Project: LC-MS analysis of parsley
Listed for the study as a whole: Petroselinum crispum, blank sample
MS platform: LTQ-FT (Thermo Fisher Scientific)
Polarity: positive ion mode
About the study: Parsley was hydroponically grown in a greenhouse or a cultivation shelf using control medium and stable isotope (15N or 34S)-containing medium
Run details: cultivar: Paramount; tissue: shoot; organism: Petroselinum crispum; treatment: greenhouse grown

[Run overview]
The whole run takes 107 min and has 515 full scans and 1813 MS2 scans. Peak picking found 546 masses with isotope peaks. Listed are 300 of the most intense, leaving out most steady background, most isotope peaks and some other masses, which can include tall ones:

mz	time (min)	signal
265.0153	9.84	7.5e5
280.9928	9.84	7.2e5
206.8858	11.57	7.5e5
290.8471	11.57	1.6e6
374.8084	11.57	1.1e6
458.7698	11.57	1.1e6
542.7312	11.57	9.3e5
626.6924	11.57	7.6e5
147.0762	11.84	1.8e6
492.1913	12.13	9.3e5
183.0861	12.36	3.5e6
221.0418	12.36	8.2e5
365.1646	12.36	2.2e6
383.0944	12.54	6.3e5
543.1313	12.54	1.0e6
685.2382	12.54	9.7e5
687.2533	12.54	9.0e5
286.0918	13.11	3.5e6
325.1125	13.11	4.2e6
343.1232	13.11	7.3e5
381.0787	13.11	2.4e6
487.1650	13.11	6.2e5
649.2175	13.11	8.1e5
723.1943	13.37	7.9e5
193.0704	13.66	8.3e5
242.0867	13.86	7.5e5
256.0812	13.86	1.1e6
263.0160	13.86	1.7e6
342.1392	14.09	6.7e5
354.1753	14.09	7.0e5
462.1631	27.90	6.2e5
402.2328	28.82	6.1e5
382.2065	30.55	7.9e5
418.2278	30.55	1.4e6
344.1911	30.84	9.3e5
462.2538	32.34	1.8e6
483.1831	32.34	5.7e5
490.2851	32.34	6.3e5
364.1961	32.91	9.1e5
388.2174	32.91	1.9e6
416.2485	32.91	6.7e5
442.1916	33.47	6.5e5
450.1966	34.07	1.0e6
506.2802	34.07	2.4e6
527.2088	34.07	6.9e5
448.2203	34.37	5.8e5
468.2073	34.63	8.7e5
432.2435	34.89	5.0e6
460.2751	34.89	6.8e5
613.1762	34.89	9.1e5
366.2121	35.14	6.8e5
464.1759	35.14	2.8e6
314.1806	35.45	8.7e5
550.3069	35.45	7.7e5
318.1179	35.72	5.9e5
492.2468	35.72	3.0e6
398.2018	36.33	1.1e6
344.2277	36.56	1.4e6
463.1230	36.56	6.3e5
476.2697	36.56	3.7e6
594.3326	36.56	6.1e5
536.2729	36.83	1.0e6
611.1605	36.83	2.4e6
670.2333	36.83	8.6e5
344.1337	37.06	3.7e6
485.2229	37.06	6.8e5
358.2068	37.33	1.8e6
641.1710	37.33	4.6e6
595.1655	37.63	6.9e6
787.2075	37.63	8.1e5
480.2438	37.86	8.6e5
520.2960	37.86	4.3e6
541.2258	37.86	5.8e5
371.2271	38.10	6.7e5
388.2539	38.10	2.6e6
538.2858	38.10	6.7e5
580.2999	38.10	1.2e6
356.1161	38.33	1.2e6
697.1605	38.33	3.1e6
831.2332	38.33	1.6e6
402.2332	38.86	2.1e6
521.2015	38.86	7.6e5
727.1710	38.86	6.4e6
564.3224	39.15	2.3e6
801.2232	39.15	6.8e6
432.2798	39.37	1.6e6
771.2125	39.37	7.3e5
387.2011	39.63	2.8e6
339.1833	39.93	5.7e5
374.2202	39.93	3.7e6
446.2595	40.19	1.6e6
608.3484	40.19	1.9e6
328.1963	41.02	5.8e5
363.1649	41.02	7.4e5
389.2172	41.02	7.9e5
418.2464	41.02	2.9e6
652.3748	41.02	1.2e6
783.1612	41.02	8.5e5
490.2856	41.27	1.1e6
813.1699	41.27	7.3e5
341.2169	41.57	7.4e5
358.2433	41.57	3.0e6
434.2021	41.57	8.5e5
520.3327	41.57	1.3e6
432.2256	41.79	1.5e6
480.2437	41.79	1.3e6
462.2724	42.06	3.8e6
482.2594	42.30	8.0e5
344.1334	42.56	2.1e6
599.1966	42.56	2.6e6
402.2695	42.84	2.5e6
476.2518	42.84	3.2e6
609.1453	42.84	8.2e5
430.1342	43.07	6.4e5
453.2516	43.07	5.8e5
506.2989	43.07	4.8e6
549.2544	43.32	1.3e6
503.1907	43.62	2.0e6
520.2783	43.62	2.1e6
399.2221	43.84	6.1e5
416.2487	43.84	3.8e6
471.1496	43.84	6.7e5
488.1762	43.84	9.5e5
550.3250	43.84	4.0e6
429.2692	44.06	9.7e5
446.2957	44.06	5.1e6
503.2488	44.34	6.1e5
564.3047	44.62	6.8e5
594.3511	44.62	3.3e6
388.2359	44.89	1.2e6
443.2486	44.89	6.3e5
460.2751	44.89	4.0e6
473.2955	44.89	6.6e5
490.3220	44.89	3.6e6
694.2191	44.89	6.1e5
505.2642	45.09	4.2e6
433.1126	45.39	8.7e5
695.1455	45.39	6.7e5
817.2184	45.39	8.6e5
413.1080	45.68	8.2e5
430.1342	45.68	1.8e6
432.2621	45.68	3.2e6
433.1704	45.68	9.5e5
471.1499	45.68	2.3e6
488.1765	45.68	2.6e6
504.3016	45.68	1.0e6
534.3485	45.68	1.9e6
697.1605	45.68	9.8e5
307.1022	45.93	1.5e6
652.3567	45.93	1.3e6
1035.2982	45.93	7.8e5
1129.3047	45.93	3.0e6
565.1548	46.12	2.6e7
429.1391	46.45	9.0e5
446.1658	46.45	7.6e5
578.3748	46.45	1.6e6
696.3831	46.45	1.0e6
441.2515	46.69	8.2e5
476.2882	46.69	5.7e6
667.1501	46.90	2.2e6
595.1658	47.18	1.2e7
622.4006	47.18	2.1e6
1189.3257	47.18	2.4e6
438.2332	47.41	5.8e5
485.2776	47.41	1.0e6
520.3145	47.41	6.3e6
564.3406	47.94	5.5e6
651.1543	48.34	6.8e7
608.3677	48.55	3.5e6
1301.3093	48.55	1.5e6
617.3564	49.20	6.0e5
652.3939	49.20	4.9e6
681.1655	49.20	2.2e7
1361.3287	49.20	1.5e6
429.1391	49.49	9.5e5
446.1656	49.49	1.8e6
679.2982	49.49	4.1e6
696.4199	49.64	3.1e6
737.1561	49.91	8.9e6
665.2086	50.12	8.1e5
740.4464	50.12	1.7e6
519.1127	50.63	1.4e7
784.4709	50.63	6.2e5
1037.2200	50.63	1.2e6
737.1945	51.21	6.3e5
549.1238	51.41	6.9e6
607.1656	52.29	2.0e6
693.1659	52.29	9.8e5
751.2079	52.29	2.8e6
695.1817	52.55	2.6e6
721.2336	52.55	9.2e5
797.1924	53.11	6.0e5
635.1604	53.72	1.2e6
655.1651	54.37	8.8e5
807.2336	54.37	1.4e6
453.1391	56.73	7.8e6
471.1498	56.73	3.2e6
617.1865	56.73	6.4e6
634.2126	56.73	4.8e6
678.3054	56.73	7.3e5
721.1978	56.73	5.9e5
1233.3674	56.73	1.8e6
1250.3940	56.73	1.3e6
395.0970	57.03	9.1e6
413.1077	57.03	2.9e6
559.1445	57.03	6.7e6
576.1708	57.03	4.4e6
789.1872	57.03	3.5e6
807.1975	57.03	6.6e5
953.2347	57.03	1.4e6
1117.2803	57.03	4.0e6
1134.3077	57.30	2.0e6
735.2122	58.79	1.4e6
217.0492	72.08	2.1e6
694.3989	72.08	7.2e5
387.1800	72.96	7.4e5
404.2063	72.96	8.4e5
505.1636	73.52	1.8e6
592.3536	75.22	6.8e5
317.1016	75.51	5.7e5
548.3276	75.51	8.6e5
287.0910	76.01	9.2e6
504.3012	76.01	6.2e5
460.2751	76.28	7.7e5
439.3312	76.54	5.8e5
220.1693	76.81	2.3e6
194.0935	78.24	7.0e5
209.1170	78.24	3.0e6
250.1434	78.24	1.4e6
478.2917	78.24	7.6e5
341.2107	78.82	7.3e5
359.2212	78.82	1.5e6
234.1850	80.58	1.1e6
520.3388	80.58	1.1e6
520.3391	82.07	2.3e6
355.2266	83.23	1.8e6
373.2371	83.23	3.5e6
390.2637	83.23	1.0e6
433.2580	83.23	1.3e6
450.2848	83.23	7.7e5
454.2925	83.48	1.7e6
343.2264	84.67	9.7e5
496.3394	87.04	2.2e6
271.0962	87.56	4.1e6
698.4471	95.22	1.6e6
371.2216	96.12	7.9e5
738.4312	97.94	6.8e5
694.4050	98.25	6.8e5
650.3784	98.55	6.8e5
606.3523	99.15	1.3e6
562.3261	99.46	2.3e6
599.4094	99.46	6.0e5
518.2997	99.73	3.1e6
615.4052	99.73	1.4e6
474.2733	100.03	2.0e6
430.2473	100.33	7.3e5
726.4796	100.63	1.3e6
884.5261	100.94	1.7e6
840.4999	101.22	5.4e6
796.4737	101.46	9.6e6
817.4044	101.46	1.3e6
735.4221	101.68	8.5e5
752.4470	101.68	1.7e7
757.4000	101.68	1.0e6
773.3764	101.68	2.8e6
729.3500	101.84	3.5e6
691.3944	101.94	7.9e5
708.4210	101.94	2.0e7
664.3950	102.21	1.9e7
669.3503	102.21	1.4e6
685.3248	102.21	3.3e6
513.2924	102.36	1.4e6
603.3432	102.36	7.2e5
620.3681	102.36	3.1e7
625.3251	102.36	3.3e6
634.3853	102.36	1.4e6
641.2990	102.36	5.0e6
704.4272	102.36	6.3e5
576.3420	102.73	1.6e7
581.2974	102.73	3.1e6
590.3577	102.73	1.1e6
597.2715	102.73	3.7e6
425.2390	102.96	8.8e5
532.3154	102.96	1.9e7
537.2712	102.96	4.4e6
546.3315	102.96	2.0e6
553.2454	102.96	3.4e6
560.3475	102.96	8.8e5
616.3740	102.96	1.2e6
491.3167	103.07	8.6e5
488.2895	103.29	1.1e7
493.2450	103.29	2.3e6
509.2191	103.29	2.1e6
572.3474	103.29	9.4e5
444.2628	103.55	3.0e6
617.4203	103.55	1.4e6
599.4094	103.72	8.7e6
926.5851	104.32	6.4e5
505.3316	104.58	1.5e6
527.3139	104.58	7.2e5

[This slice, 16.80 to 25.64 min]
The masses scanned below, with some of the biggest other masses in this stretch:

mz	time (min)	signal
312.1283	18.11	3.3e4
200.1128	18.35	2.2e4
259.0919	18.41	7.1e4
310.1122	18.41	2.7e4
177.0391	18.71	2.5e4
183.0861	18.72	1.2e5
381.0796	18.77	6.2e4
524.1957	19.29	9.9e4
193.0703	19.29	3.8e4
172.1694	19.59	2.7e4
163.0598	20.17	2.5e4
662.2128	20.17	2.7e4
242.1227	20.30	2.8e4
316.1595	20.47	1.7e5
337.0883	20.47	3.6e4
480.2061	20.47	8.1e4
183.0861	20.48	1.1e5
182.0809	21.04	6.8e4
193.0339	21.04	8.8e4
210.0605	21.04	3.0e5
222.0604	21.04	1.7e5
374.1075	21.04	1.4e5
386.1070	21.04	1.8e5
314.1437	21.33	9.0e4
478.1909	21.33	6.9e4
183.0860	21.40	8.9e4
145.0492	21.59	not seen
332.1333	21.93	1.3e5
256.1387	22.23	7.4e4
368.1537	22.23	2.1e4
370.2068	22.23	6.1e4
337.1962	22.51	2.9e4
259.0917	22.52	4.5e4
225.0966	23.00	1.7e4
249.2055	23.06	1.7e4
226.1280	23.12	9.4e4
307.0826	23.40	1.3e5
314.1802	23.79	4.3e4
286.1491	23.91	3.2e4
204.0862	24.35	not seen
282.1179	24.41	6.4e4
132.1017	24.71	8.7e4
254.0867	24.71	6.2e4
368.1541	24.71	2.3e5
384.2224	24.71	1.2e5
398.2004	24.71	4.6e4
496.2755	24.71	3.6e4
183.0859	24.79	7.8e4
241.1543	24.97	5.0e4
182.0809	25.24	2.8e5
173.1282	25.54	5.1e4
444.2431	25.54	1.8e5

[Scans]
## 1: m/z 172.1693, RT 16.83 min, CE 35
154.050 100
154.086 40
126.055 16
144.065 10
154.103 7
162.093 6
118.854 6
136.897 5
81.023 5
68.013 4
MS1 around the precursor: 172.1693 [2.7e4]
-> Ion formula probably C10H22NO+. Some main peaks are unassigned, so the spectrum may be mixed.

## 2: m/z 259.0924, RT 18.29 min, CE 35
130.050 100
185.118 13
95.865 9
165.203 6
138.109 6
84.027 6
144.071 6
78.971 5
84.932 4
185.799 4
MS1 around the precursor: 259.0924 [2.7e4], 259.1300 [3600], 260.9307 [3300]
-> Ion formula probably C10H15N2O6+.
Fragment ions: 130.050 C5H8NO3+ loss of C5H7NO3

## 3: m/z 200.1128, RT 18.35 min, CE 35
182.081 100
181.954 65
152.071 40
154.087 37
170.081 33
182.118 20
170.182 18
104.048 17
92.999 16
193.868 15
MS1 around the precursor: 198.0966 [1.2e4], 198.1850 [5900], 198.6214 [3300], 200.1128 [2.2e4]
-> Unknown.

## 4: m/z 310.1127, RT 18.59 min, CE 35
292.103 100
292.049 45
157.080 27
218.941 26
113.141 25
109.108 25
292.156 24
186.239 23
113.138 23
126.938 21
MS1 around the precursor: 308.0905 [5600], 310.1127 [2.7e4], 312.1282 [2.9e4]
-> Ion formula probably C11H20NO9+. Some main peaks are unassigned, so the spectrum may be mixed.

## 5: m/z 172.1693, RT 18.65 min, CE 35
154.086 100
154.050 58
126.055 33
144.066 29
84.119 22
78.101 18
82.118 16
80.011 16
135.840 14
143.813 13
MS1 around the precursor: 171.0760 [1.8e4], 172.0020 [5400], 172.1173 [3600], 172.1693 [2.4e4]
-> Ion formula probably C10H22NO+. Some main peaks are unassigned, so the spectrum may be mixed.

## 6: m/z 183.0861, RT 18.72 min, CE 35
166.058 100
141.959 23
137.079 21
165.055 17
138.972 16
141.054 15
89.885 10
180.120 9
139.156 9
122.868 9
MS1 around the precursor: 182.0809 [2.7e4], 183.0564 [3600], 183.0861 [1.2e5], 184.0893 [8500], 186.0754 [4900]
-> Ion formula probably C6H15O6+. This spectrum alone may not be enough to confirm it.

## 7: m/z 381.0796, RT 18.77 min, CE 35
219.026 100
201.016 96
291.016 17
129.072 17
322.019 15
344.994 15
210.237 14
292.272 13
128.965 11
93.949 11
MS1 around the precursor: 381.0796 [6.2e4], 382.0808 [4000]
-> Precursor loses C6H10O5 to 219.026, C6H12O6 to 201.016.

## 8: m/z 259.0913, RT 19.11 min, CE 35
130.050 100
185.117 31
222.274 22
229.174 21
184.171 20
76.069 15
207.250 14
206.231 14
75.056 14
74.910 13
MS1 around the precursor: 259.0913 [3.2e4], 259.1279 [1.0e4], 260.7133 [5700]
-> The ion at 130.050 would be the monomer if this is a proton-bound dimer. Precursor loses C5H7NO3 to 130.050.

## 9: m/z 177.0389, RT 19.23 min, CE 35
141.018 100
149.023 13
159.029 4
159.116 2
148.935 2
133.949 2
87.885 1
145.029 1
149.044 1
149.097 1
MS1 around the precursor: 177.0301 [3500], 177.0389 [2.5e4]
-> Ion C6H9O6+, likely [M+H]+ of C6H8O6; structure open.
Fragment ions: 159.029 C6H7O5+ loss of H2O; 141.018 C6H5O4+ loss of 2 H2O

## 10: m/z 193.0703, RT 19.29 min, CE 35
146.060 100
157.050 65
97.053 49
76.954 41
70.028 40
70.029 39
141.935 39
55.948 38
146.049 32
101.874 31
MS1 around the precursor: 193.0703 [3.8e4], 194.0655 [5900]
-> Precursor loses 2 H2O to 157.050.

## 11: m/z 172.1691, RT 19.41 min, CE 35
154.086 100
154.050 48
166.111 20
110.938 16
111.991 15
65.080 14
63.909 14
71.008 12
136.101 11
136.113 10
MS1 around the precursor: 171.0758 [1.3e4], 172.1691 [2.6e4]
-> Ion formula probably C10H22NO+. A better scan would help confirm this. Some main peaks are unassigned, so the spectrum may be mixed.

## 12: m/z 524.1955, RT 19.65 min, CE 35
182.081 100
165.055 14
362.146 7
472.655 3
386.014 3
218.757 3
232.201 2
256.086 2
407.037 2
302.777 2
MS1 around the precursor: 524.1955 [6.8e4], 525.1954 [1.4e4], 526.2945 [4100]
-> No annotation.

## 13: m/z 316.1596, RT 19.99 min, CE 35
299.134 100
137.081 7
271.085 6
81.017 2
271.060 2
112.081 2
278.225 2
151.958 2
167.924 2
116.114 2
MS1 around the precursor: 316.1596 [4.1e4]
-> Precursor loses NH3 to 299.134. Formula candidates: C11H26NO9+ 0.51. If right, neutral C11H22O9, [M+NH4]+. Under C11H26NO9+: peaks explained: 299.134 C11H23O9+, 137.081 C5H13O4+.

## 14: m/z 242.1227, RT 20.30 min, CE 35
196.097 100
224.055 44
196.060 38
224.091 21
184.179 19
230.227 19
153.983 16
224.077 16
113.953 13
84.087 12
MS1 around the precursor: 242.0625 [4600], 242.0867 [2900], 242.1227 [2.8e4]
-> Not annotated.

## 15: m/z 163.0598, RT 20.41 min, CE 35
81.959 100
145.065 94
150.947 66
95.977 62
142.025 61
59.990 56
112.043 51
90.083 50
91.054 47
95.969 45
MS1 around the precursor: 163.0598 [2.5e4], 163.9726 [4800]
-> Ion formula probably C6H11O5+. This ion alone may not settle the call. Some main peaks are unassigned, so the spectrum may be mixed.

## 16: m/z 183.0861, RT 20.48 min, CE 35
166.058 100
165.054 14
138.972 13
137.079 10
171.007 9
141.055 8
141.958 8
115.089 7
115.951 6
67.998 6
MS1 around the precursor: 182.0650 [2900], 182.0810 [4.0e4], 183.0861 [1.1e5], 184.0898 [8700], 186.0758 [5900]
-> Ion formula probably C6H15O6+. This spectrum alone may not be enough to confirm it.

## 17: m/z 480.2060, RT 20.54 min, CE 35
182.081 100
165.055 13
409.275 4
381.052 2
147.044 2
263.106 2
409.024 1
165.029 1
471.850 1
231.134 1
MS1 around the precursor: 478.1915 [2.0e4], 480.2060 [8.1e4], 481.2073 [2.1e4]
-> Ion formula probably C20H34NO12+.
Fragment ions: 182.081 C9H12NO3+; 165.055 C9H9O3+

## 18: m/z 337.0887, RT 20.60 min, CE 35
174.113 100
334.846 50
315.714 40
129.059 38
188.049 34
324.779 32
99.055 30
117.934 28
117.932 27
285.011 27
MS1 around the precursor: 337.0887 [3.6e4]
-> No confident match or formula.

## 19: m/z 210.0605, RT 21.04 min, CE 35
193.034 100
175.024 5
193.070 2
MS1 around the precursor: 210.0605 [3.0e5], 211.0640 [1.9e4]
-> Ion C6H12NO7+, likely [M+NH4]+ of C6H8O7; structure open.
Fragment ions: 193.034 C6H9O7+ loss of NH3; 175.024 C6H7O6+ loss of H2O + NH3
Chance of each structure for C6H8O7 [M+NH4]+: Citric acid, O=C(O)CC(O)(CC(=O)O)C(=O)O 0.21; 3,4,5,6-tetrahydroxy-3,4-dihydro-2H-pyran-2-carboxylic acid, O=C(O)C1OC(O)=C(O)C(O)C1O 0.07; Isocitric acid, O=C(O)CC(C(=O)O)C(O)C(=O)O 0.07; not listed 0.65

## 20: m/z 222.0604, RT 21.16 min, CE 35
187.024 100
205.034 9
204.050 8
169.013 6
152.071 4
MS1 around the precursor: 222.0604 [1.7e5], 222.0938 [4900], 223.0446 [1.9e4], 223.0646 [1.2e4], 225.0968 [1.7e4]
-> Ion C7H12NO7+, likely [M+NH4]+ of C7H8O7; structure open.
Fragment ions: 205.034 C7H9O7+ loss of NH3; 204.050 C7H10NO6+ loss of H2O; 187.024 C7H7O6+ loss of H2O + NH3; 169.013 C7H5O5+ loss of 2 H2O + NH3

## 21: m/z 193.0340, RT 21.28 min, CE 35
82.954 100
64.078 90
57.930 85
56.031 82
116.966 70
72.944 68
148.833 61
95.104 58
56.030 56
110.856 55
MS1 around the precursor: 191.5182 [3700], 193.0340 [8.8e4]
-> This mass peaks at the same time as that of scan 19, and together they fit one molecule, C6H8O7, as [M+NH4]+ there and [M+H]+ here. Without that clue: Reads as inorganic or metal-containing ion.

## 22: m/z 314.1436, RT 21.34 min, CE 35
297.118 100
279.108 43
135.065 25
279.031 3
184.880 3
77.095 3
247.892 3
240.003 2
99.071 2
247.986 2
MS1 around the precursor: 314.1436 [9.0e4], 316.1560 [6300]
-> Precursor loses NH3 to 297.118, H2O + NH3 to 279.108.

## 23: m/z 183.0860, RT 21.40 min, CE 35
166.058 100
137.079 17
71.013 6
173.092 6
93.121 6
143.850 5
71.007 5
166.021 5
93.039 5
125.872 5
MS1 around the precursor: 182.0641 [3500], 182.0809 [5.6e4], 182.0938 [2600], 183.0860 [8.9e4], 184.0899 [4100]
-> Not annotated.

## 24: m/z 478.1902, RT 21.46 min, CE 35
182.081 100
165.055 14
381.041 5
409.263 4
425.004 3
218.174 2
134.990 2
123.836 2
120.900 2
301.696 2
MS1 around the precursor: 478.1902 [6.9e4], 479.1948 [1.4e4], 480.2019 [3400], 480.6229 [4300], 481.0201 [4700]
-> Formula candidates: C24H32NO7S+ 0.17.

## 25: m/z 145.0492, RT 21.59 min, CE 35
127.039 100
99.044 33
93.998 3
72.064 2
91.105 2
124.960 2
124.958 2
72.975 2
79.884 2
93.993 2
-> The ion is C6H9O4+.
Fragment ions: 127.039 C6H7O3+ loss of H2O; 99.044 C5H7O2+ loss of CH2O2

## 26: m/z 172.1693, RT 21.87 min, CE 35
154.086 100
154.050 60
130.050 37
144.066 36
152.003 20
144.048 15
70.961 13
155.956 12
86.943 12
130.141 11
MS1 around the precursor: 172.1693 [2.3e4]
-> Ion formula probably C10H22NO+. Some main peaks are unassigned, so the spectrum may be mixed.

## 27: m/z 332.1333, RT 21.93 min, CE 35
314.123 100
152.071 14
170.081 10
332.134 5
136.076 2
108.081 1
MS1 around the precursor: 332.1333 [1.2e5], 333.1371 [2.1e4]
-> Ion formula probably C14H22NO8+.
Fragment ions: 332.134 C14H22NO8+ (precursor); 314.123 C14H20NO7+ loss of H2O; 170.081 C8H12NO3+ loss of C6H10O5; 152.071 C8H10NO2+ loss of C6H12O6
Chance of each structure for C14H21NO8 [M+H]+: Pyridoxine + O-Hex, Cc1ncc(COC2OC(CO)C(O)C(O)C2O)c(CO)c1O 0.37; not listed 0.63

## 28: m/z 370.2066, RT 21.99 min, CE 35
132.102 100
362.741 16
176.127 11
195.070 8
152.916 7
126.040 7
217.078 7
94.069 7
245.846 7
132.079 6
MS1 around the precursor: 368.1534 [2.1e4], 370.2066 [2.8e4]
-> Formula candidates: C15H32NO9+ 0.18.

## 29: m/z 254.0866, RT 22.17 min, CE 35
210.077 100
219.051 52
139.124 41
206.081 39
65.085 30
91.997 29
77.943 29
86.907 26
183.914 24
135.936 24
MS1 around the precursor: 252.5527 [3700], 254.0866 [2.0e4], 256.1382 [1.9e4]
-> Precursor loses H2O + NH3 to 219.051.

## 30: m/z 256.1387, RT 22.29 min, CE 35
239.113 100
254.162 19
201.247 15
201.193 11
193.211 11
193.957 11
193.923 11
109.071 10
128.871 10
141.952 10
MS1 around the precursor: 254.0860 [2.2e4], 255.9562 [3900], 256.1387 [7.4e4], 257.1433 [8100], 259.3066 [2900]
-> Precursor loses NH3 to 239.113. Formula candidates: C9H22NO7+ 0.28.

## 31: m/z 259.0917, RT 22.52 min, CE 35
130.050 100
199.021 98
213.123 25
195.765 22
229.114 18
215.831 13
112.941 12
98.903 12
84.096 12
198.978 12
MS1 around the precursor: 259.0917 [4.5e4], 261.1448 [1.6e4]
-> The ion at 130.050 would be the monomer if this is a proton-bound dimer. Precursor loses C5H7NO3 to 130.050.

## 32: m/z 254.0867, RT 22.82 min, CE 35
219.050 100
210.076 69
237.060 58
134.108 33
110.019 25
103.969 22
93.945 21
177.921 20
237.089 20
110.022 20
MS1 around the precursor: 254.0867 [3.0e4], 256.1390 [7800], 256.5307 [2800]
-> Precursor loses NH3 to 237.060, H2O + NH3 to 219.050.

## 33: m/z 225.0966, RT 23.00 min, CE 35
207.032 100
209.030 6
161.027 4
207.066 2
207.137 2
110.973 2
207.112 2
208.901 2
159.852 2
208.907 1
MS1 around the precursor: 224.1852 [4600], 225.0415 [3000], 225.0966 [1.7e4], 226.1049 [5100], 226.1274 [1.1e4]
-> Reads as siloxane background ion.

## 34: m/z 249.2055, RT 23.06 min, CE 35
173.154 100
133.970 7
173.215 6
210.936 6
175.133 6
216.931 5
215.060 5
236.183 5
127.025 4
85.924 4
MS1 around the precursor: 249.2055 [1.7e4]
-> Formula candidates: C13H29O4+ 0.13.

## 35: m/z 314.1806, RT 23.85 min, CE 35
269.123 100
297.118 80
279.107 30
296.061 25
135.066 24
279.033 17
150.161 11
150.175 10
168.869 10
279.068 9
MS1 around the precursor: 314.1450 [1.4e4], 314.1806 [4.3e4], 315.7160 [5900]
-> Precursor loses C2H7N to 269.123.

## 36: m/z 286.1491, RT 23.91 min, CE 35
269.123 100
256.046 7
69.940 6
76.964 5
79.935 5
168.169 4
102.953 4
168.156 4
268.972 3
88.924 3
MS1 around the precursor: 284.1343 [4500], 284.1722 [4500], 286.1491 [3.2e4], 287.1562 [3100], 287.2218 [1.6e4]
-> Precursor loses NH3 to 269.123. Formula candidates: C10H24NO8+ 0.10.

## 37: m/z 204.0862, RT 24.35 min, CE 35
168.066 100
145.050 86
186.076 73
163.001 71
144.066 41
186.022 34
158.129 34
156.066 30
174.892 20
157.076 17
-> The ion is C8H14NO5+. Some main peaks are unassigned, so the spectrum may be mixed.

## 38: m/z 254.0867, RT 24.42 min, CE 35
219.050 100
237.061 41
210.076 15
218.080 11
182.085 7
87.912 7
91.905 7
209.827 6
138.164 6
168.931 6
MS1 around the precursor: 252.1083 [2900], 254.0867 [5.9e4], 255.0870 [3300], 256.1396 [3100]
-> Ion formula probably C8H16NO8+.
Fragment ions: 237.061 C8H13O8+ loss of NH3; 219.050 C8H11O7+ loss of H2O + NH3

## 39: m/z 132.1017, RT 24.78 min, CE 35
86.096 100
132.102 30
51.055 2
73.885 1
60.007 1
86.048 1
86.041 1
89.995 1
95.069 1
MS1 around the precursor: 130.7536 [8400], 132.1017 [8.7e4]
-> Ion C6H14NO2+, likely [M+H]+ of C6H13NO2; structure open. Likely class: Carboxylic acids and derivatives.
Fragment ions: 132.102 C6H14NO2+ (precursor); 86.096 C5H12N+ loss of CH2O2
Chance of each structure for C6H13NO2 [M+H]+: Isoleucine, CCC(C)C(N)C(=O)O 0.15; Leucine, CC(C)CC(N)C(=O)O 0.06; not listed 0.79

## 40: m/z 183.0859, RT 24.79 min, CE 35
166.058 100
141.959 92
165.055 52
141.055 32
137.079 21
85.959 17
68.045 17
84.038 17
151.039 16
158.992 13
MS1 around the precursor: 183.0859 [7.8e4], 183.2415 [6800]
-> Precursor loses CH2O2 to 137.079.

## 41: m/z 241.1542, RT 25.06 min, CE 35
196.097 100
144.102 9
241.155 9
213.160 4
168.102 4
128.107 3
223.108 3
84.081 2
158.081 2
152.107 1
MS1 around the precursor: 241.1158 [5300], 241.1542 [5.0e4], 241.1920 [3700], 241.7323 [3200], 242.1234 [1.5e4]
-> The ion is C12H21N2O3+.
Fragment ions: 241.155 C12H21N2O3+ (precursor); 196.097 C10H14NO3+ loss of C2H7N; 144.102 C7H14NO2+ loss of C5H7NO

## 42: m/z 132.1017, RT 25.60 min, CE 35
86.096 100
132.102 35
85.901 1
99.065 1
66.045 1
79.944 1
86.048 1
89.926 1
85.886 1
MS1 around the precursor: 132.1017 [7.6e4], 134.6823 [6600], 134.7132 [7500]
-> Ion C6H14NO2+, likely [M+H]+ of C6H13NO2; structure open. Likely class: Carboxylic acids and derivatives.
Fragment ions: 132.102 C6H14NO2+ (precursor); 86.096 C5H12N+ loss of CH2O2
Chance of each structure for C6H13NO2 [M+H]+: Isoleucine, CCC(C)C(N)C(=O)O 0.15; Leucine, CC(C)CC(N)C(=O)O 0.06; not listed 0.79

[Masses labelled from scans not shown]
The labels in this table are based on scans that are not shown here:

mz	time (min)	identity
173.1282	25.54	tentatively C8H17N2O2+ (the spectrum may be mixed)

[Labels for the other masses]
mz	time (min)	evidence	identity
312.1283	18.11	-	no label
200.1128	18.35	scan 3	no label
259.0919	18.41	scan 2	tentatively C10H15N2O6+
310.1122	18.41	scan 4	tentatively C11H20NO9+ (the spectrum may be mixed)
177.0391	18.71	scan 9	probably C6H8O6 [M+H]+
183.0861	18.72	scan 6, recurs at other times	tentatively C6H15O6+ (perhaps background, or a peak's tail)
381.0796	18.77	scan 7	no label
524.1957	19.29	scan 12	no label
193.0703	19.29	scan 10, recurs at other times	no label (perhaps background, or a peak's tail)
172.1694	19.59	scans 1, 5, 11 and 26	tentatively C10H22NO+ (the spectrum may be mixed)
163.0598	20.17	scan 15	tentatively C6H11O5+ (the spectrum may be mixed)
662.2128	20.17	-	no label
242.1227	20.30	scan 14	no label
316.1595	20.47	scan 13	no label
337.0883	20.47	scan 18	no label
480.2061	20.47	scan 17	tentatively C20H34NO12+
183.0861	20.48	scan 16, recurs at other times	tentatively C6H15O6+ (perhaps background, or a peak's tail)
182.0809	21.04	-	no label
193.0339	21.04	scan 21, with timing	probably [M+H]+ of the molecule that gives 210.0605 (C6H8O7)
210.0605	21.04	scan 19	probably C6H8O7 [M+NH4]+
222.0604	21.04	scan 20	probably C7H8O7 [M+NH4]+
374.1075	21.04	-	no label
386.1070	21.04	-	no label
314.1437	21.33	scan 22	no label
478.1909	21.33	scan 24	no label
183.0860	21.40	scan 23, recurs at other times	no label (perhaps background, or a peak's tail)
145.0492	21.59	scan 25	C6H9O4+ (not in the survey scan, so doubtful)
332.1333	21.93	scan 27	tentatively C14H22NO8+
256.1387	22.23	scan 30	no label
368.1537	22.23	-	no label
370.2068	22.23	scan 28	no label
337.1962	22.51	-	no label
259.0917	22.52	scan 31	no label
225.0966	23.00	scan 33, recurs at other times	probably a siloxane background ion (perhaps background, or a peak's tail)
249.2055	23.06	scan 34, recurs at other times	no label (perhaps background, or a peak's tail)
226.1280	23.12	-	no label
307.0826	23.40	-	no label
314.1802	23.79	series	likely an ethoxylated polymer, one of a series 44.026 Da apart in neutral mass
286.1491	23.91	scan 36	no label
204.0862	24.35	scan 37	probably C8H14NO5+ (the spectrum may be mixed) (not in the survey scan, so doubtful)
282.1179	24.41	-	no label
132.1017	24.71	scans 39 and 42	probably C6H13NO2 [M+H]+
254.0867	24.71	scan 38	tentatively C8H16NO8+
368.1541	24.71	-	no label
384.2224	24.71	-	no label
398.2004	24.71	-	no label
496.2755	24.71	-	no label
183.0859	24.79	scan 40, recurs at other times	no label (perhaps background, or a peak's tail)
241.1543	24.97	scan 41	C12H21N2O3+
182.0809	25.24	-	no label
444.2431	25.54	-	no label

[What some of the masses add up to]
- At 21.04 min, 2 masses probably come from one molecule, C6H8O7: 210.0605 [M+NH4]+ and 193.0339 [M+H]+.